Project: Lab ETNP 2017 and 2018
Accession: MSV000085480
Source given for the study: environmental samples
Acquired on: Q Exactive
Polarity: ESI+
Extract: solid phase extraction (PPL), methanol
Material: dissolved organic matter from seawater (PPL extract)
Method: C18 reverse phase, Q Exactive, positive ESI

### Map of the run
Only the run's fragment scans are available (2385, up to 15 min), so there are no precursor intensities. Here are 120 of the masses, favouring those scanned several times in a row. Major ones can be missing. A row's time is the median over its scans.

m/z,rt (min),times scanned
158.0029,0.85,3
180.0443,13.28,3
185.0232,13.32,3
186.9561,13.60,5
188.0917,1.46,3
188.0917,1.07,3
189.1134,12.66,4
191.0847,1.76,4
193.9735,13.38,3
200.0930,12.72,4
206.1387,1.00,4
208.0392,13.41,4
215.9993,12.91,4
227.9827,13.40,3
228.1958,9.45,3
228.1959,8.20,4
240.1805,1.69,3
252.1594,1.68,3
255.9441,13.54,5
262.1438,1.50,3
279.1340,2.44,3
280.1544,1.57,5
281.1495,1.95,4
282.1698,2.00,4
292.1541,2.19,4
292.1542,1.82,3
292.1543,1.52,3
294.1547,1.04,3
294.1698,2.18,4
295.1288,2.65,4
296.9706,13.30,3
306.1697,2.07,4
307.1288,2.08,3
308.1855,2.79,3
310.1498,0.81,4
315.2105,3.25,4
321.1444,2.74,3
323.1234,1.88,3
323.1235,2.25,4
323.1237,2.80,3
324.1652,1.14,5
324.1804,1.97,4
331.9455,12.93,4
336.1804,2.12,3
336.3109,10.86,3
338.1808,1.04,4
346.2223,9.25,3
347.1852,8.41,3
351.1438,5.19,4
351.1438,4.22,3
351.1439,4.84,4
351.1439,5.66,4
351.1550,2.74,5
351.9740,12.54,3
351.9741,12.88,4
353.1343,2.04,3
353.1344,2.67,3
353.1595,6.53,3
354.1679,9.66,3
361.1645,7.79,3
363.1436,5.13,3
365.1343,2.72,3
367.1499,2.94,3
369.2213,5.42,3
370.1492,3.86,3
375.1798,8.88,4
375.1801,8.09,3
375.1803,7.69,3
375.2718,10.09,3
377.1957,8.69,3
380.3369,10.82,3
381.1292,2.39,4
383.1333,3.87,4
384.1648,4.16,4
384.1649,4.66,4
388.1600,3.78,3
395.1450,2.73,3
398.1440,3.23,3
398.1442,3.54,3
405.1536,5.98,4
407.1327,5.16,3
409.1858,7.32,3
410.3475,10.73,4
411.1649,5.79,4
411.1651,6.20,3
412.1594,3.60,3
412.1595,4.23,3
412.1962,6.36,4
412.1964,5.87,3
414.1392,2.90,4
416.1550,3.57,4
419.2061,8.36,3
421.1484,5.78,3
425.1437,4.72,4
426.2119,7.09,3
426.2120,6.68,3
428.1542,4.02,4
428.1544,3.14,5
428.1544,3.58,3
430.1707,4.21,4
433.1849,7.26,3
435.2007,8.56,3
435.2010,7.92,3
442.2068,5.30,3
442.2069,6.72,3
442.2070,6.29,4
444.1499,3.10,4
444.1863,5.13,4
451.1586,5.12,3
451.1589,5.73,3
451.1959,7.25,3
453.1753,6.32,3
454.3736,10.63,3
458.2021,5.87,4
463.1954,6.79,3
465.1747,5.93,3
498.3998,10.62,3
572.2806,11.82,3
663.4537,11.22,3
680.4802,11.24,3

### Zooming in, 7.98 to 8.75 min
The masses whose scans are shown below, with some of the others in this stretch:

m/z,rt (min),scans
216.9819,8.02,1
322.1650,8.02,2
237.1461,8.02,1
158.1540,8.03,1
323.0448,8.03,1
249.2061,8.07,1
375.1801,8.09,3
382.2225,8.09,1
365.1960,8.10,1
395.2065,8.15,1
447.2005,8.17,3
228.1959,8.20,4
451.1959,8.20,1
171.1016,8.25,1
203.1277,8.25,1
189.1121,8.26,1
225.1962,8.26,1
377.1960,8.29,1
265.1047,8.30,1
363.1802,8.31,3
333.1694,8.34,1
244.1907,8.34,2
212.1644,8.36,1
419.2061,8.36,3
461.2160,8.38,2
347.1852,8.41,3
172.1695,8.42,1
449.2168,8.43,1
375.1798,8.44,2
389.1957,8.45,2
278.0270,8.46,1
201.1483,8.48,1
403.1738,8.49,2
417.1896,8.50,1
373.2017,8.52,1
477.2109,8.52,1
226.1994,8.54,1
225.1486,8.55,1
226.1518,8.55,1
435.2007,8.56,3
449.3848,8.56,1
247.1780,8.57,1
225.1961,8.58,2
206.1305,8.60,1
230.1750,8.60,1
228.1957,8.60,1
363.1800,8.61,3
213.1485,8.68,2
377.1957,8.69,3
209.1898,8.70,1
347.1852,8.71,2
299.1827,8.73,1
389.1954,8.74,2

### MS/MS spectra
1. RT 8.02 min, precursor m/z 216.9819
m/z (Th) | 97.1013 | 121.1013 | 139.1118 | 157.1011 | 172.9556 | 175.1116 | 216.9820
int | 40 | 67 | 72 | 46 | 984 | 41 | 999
Tentative composition C9H7Cl2O2+. Estimated probability 0.72.
Peak assignments: 172.9556: C7H3Cl2O+; 216.9820: C9H7Cl2O2+ (precursor)

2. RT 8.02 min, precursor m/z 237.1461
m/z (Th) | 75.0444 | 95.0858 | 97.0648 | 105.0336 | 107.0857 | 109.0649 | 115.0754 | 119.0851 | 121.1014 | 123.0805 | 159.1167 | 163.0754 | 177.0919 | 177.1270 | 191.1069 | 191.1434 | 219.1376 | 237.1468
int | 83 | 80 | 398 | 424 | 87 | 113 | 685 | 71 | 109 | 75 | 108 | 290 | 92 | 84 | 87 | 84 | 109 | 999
Likely formula C12H22O3 ([M+Na]+, ion C12H22NaO3+). This ion alone may not settle the call. Estimated probability 0.80.
Peak assignments: 75.0444: C3H7O2+; 95.0858: C7H11+; 97.0648: C6H9O+; 107.0857: C8H11+; 109.0649: C7H9O+; 115.0754: C6H11O2+; 119.0851: C9H11+; 121.1014: C9H13+; 123.0805: C8H11O+; 159.1167: C12H15+; 177.1270: C12H17O+; 237.1468: C12H22NaO3+ (precursor)

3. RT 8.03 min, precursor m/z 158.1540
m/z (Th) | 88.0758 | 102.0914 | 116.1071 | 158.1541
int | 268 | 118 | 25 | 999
Likely formula C9H19NO ([M+H]+, ion C9H20NO+). Estimated probability 1.00.
Peak assignments: 88.0758: C4H10NO+; 102.0914: C5H12NO+; 116.1071: C6H14NO+; 158.1541: C9H20NO+ (precursor)

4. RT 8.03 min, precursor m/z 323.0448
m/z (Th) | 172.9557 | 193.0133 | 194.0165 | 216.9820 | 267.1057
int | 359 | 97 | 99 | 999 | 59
Ranked ion formulas (unconfirmed): C11H17O7P2+ 0.18.

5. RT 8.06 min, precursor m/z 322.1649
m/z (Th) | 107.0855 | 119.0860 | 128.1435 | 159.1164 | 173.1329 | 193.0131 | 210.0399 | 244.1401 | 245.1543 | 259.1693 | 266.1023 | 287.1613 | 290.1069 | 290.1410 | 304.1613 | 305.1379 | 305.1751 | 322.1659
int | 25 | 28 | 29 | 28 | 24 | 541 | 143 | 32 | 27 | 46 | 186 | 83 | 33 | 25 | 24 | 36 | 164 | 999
Likely formula C17H23NO5 ([M+H]+, ion C17H24NO5+). Estimated probability 0.80.
Peak assignments: 107.0855: C8H11+; 119.0860: C9H11+; 128.1435: C8H18N+; 159.1164: C12H15+; 173.1329: C13H17+; 193.0131: C9H5O5+; 210.0399: C9H8NO5+; 245.1543: C16H21O2+; 266.1023: C13H16NO5+; 305.1379: C17H21O5+; 322.1659: C17H24NO5+ (precursor)

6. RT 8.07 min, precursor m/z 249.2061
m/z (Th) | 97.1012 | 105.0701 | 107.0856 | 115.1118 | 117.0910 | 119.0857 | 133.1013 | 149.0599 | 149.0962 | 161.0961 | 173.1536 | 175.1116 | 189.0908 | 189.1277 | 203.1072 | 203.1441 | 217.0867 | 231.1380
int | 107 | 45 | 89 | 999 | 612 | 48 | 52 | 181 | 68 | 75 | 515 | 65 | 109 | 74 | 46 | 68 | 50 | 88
Likely formula C13H28O4 ([M+H]+, ion C13H29O4+). Estimated probability 0.99. Class: Organooxygen compounds.
Peak assignments: 97.1012: C7H13+; 105.0701: C8H9+; 107.0856: C8H11+; 115.1118: C7H15O+; 117.0910: C6H13O2+; 119.0857: C9H11+; 133.1013: C10H13+; 173.1536: C10H21O2+

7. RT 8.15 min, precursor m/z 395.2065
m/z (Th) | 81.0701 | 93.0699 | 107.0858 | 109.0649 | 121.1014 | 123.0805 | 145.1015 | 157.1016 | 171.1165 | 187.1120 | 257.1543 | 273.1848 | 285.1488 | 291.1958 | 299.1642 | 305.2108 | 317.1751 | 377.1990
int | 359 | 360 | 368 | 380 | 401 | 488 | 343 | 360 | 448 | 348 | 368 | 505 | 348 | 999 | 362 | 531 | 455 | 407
Likely formula C21H30O7 ([M+H]+, ion C21H31O7+). Estimated probability 0.82.
Peak assignments: 81.0701: C6H9+; 93.0699: C7H9+; 107.0858: C8H11+; 109.0649: C7H9O+; 121.1014: C9H13+; 123.0805: C8H11O+; 145.1015: C11H13+; 157.1016: C12H13+; 171.1165: C13H15+; 187.1120: C13H15O+; 257.1543: C17H21O2+; 273.1848: C18H25O2+; 285.1488: C18H21O3+; 291.1958: C18H27O3+; 299.1642: C19H23O3+; 305.2108: C19H29O3+; 317.1751: C19H25O4+

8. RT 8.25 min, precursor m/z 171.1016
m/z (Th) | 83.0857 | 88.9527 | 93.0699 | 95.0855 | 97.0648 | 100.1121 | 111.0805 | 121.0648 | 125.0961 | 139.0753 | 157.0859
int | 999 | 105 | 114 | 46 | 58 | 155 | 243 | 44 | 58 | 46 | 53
Composition C9H15O3+; not identified further. Estimated probability 1.00.
Peak assignments: 83.0857: C6H11+; 93.0699: C7H9+; 95.0855: C7H11+; 97.0648: C6H9O+; 111.0805: C7H11O+; 121.0648: C8H9O+; 125.0961: C8H13O+; 139.0753: C8H11O2+; 157.0859: C8H13O3+

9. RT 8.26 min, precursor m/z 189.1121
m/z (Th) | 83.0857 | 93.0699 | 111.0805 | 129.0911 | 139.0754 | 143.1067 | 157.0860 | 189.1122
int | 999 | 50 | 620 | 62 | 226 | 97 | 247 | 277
Composition C9H17O4+; not identified further. Estimated probability 1.00.
Peak assignments: 83.0857: C6H11+; 93.0699: C7H9+; 111.0805: C7H11O+; 129.0911: C7H13O2+; 139.0754: C8H11O2+; 143.1067: C8H15O2+; 157.0860: C8H13O3+; 189.1122: C9H17O4+ (precursor)

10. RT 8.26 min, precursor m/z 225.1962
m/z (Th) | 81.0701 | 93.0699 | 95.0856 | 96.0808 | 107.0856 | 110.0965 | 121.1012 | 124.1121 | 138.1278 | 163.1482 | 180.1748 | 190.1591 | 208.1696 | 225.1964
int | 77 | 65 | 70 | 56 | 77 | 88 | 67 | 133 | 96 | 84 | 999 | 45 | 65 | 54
Composition C13H25N2O+; not identified further. Estimated probability 0.98.
Peak assignments: 81.0701: C6H9+; 93.0699: C7H9+; 95.0856: C7H11+; 96.0808: C6H10N+; 107.0856: C8H11+; 110.0965: C7H12N+; 121.1012: C9H13+; 124.1121: C8H14N+; 138.1278: C9H16N+; 163.1482: C12H19+; 180.1748: C12H22N+; 190.1591: C13H20N+; 208.1696: C13H22NO+; 225.1964: C13H25N2O+ (precursor)

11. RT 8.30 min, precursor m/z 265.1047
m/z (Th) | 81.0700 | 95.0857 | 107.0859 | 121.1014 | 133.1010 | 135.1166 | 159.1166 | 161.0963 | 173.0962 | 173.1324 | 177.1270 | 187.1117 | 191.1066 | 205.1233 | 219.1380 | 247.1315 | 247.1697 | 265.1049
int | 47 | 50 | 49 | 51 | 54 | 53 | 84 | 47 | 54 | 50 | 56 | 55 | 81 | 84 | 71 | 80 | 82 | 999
Tentative composition C12H18NaO5+. Estimated probability 0.55.
Peak assignments: 81.0700: C6H9+; 95.0857: C7H11+; 107.0859: C8H11+; 121.1014: C9H13+; 133.1010: C10H13+; 135.1166: C10H15+; 161.0963: C11H13O+; 173.0962: C12H13O+; 191.1066: C12H15O2+; 265.1049: C12H18NaO5+ (precursor)

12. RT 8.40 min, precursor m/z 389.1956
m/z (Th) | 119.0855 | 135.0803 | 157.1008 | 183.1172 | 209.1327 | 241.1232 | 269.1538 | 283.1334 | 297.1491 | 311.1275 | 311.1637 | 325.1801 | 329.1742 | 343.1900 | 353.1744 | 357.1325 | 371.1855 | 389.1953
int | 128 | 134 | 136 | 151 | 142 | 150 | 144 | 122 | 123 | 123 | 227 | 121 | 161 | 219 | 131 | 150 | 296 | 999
Composition C22H29O6+; not identified further. Estimated probability 1.00.
Peak assignments: 119.0855: C9H11+; 135.0803: C9H11O+; 157.1008: C12H13+; 183.1172: C14H15+; 209.1327: C16H17+; 241.1232: C16H17O2+; 269.1538: C18H21O2+; 283.1334: C18H19O3+; 297.1491: C19H21O3+; 311.1275: C19H19O4+; 311.1637: C20H23O3+; 325.1801: C21H25O3+; 329.1742: C20H25O4+; 343.1900: C21H27O4+; 353.1744: C22H25O4+; 371.1855: C22H27O5+; 389.1953: C22H29O6+ (precursor)

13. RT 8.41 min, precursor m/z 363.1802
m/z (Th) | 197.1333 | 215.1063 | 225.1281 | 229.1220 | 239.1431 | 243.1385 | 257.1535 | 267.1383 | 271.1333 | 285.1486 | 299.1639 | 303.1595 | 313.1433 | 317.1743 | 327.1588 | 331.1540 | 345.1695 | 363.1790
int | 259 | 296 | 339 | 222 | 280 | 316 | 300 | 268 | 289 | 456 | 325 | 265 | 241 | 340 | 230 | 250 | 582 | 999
Likely formula C20H26O6 ([M+H]+, ion C20H27O6+). Estimated probability 0.70.
Peak assignments: 197.1333: C15H17+; 215.1063: C14H15O2+; 225.1281: C16H17O+; 229.1220: C15H17O2+; 239.1431: C17H19O+; 243.1385: C16H19O2+; 257.1535: C17H21O2+; 267.1383: C18H19O2+; 271.1333: C17H19O3+; 285.1486: C18H21O3+; 299.1639: C19H23O3+; 303.1595: C18H23O4+; 313.1433: C19H21O4+; 317.1743: C19H25O4+; 327.1588: C20H23O4+; 331.1540: C19H23O5+; 345.1695: C20H25O5+; 363.1790: C20H27O6+ (precursor)

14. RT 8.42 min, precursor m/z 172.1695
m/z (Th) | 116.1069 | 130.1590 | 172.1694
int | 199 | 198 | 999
Likely formula C10H21NO ([M+H]+, ion C10H22NO+). Estimated probability 0.99.
Peak assignments: 116.1069: C6H14NO+; 130.1590: C8H20N+; 172.1694: C10H22NO+ (precursor)
Ranked candidates for C10H21NO [M+H]+: N,N-Dibutylacetamide, CCCCN(CCCC)C(C)=O 0.39; none of these 0.61

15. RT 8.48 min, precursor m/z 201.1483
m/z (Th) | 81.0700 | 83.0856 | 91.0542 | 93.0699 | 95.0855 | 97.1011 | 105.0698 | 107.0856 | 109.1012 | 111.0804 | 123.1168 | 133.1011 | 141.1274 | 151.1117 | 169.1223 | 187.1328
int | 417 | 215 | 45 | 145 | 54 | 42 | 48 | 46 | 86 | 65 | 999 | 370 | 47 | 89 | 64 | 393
Likely formula C11H20O3 ([M+H]+, ion C11H21O3+). Estimated probability 0.99.
Peak assignments: 81.0700: C6H9+; 83.0856: C6H11+; 91.0542: C7H7+; 93.0699: C7H9+; 95.0855: C7H11+; 97.1011: C7H13+; 105.0698: C8H9+; 107.0856: C8H11+; 109.1012: C8H13+; 111.0804: C7H11O+; 123.1168: C9H15+; 133.1011: C10H13+; 141.1274: C9H17O+; 151.1117: C10H15O+; 169.1223: C10H17O2+; 187.1328: C10H19O3+
Ranked candidates for C11H20O3 [M+H]+: Methyl 9-oxodecanoate, COC(=O)CCCCCCCC(C)=O 0.43; methyl (2S,4S,6R)-2,4,6-trimethyl-7-oxoheptanoate, COC(=O)C(C)CC(C)CC(C)C=O 0.05; none of these 0.52

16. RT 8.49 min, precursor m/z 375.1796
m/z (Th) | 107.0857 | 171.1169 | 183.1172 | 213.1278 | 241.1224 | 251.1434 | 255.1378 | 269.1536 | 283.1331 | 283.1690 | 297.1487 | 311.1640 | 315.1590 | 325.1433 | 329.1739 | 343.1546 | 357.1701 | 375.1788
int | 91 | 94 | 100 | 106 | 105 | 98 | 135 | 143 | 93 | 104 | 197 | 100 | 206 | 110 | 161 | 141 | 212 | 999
Composition C21H27O6+; not identified further. Estimated probability 1.00.
Peak assignments: 107.0857: C8H11+; 171.1169: C13H15+; 183.1172: C14H15+; 213.1278: C15H17O+; 241.1224: C16H17O2+; 251.1434: C18H19O+; 255.1378: C17H19O2+; 269.1536: C18H21O2+; 283.1331: C18H19O3+; 283.1690: C19H23O2+; 297.1487: C19H21O3+; 311.1640: C20H23O3+; 315.1590: C19H23O4+; 325.1433: C20H21O4+; 329.1739: C20H25O4+; 343.1546: C20H23O5+; 357.1701: C21H25O5+; 375.1788: C21H27O6+ (precursor)

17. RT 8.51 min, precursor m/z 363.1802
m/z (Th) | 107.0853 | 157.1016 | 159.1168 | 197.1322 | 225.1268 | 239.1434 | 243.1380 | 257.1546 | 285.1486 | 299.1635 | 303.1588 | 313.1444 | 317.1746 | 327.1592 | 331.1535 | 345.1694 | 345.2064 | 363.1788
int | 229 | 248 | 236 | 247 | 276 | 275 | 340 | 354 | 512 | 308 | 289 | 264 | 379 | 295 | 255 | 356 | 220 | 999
Likely formula C20H26O6 ([M+H]+, ion C20H27O6+). Estimated probability 0.88.
Peak assignments: 107.0853: C8H11+; 157.1016: C12H13+; 159.1168: C12H15+; 197.1322: C15H17+; 225.1268: C16H17O+; 239.1434: C17H19O+; 243.1380: C16H19O2+; 257.1546: C17H21O2+; 285.1486: C18H21O3+; 299.1635: C19H23O3+; 303.1588: C18H23O4+; 313.1444: C19H21O4+; 317.1746: C19H25O4+; 327.1592: C20H23O4+; 331.1535: C19H23O5+; 345.1694: C20H25O5+; 363.1788: C20H27O6+ (precursor)

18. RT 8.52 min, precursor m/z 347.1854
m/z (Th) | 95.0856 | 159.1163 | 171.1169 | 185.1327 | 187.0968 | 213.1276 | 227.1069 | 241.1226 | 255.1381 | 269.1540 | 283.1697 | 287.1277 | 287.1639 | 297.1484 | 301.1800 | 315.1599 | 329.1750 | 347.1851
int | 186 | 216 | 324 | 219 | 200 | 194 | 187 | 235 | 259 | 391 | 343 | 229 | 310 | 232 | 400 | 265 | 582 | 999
Composition C20H27O5+; not identified further. Estimated probability 0.99.
Peak assignments: 95.0856: C7H11+; 159.1163: C12H15+; 171.1169: C13H15+; 185.1327: C14H17+; 187.0968: C9H15O4+; 213.1276: C15H17O+; 227.1069: C15H15O2+; 241.1226: C16H17O2+; 255.1381: C17H19O2+; 269.1540: C18H21O2+; 283.1697: C19H23O2+; 287.1277: C17H19O4+; 287.1639: C18H23O3+; 297.1484: C19H21O3+; 301.1800: C19H25O3+; 315.1599: C19H23O4+; 329.1750: C20H25O4+; 347.1851: C20H27O5+ (precursor)

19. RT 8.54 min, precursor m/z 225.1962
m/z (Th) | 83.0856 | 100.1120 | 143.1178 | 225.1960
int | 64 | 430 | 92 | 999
Dicyclohexylurea, O=C(NC1CCCCC1)NC1CCCCC1; C13H24N2O, [M+H]+. No standard was run. Estimated probability 0.98.
Peak assignments: 83.0856: C6H11+; 100.1120: C6H14N+; 143.1178: C7H15N2O+; 225.1960: C13H25N2O+ (precursor)
Ranked candidates for C13H24N2O [M+H]+: Dicyclohexylurea, O=C(NC1CCCCC1)NC1CCCCC1 0.98; none of these 0.02

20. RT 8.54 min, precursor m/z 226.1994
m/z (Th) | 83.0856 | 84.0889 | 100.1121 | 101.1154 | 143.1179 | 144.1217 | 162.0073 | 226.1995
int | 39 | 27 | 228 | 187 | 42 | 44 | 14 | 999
Dicyclohexylurea, O=C(NC1CCCCC1)NC1CCCCC1; C13H24N2O, [M+H]+. No standard was run. Estimated probability 0.91. Class: Organic carbonic acids and derivatives. The selected precursor is its M+1 isotope peak.

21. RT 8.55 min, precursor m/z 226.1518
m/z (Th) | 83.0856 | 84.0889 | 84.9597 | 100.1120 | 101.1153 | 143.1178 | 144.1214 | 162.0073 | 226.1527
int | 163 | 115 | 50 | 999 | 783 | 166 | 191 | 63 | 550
Composition C13H21O3+; not identified further. The selected precursor is its M+1 isotope peak.

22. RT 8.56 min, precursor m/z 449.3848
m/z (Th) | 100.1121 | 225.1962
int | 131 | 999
Elutes with scan 19, and together they fit one molecule, C13H24N2O, as [M+H]+ there and [2M+H]+ here. The ion is then C26H49N4O2+.
Peak assignments: 100.1121: C6H14N+; 225.1962: C13H25N2O+

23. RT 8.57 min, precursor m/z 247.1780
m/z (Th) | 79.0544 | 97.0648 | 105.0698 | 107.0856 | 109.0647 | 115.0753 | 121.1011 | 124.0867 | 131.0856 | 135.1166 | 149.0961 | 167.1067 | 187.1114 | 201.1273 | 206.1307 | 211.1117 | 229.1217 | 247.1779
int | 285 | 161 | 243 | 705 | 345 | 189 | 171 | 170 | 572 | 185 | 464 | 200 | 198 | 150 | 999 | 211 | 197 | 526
Comes out with scan 19, and together they fit one molecule, C13H24N2O, as [M+H]+ there and [M+Na]+ here. So this ion is probably C13H24N2NaO+.
Peak assignments: 79.0544: C6H7+; 97.0648: C6H9O+; 105.0698: C8H9+; 107.0856: C8H11+; 109.0647: C7H9O+; 121.1011: C9H13+; 131.0856: C10H11+; 135.1166: C10H15+; 149.0961: C10H13O+; 247.1779: C13H24N2NaO+ (precursor)

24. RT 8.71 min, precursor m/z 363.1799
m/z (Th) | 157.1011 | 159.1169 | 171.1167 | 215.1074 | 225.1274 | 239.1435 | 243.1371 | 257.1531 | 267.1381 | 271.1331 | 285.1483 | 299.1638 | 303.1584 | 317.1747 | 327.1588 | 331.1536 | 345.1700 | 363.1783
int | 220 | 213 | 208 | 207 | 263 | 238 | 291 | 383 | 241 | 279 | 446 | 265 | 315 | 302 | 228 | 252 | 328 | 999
Likely formula C20H26O6 ([M+H]+, ion C20H27O6+). Estimated probability 0.89.
Peak assignments: 157.1011: C12H13+; 159.1169: C12H15+; 171.1167: C13H15+; 215.1074: C14H15O2+; 225.1274: C16H17O+; 239.1435: C17H19O+; 243.1371: C16H19O2+; 257.1531: C17H21O2+; 267.1381: C18H19O2+; 271.1331: C17H19O3+; 285.1483: C18H21O3+; 299.1638: C19H23O3+; 303.1584: C18H23O4+; 317.1747: C19H25O4+; 327.1588: C20H23O4+; 331.1536: C19H23O5+; 345.1700: C20H25O5+; 363.1783: C20H27O6+ (precursor)

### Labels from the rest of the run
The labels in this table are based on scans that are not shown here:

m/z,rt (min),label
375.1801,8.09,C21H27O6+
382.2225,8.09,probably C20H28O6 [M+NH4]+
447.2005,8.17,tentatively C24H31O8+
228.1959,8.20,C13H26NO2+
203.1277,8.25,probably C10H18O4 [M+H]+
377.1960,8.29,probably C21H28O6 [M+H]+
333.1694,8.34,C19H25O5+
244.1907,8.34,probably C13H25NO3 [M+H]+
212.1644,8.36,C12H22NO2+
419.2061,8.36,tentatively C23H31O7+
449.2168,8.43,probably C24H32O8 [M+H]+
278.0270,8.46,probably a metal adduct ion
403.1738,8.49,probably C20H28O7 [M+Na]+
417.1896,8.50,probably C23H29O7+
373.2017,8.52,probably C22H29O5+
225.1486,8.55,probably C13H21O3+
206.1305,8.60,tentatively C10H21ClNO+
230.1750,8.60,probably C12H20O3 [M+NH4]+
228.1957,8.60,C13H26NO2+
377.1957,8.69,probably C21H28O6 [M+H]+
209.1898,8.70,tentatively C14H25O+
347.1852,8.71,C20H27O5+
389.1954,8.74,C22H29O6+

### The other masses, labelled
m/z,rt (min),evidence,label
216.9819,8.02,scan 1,tentatively C9H7Cl2O2+
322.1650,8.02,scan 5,probably C17H23NO5 [M+H]+
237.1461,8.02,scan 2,probably C12H22O3 [M+Na]+
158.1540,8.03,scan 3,probably C9H19NO [M+H]+
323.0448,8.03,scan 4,unlabelled
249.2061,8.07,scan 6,probably C13H28O4 [M+H]+
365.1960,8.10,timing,probably [M+H]+ of the molecule that gives 382.2225 (C20H28O6)
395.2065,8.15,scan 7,probably C21H30O7 [M+H]+
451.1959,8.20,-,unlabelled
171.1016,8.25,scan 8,C9H15O3+
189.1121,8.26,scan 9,C9H17O4+
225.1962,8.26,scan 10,C13H25N2O+
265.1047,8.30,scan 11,tentatively C12H18NaO5+
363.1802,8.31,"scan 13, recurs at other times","probably C20H26O6 [M+H]+ (perhaps background, or a peak's tail)"
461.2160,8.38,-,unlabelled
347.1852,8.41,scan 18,C20H27O5+
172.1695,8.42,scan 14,probably C10H21NO [M+H]+
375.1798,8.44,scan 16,C21H27O6+
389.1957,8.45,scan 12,C22H29O6+
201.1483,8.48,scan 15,probably C11H20O3 [M+H]+
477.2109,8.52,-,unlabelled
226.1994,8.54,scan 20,perhaps an isotope peak of C13H25N2O+
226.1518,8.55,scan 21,perhaps an isotope peak of C13H21O3+
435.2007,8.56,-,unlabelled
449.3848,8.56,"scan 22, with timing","probably [2M+H]+ of the molecule that gives 225.1961 (Dicyclohexylurea), usually a lab contaminant"
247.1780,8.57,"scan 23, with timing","probably [M+Na]+ of the molecule that gives 225.1961 (Dicyclohexylurea), usually a lab contaminant"
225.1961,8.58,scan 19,"Dicyclohexylurea, C13H24N2O [M+H]+, usually a lab contaminant"
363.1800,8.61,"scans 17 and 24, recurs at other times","probably C20H26O6 [M+H]+ (perhaps background, or a peak's tail)"
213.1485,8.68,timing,probably [M+H]+ of the molecule that gives 230.1750 (C12H20O3)
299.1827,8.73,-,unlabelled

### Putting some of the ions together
- At 8.09 min, 2 masses probably come from one molecule, C20H28O6: 382.2225 [M+NH4]+ and 365.1960 [M+H]+.
- At 8.58 min, 3 masses probably come from one molecule, Dicyclohexylurea (C13H24N2O), usually a lab contaminant: 225.1961 [M+H]+, 247.1780 [M+Na]+ and 449.3848 [2M+H]+.
- At 8.60 min, 2 masses probably come from one molecule, C12H20O3: 230.1750 [M+NH4]+ and 213.1485 [M+H]+.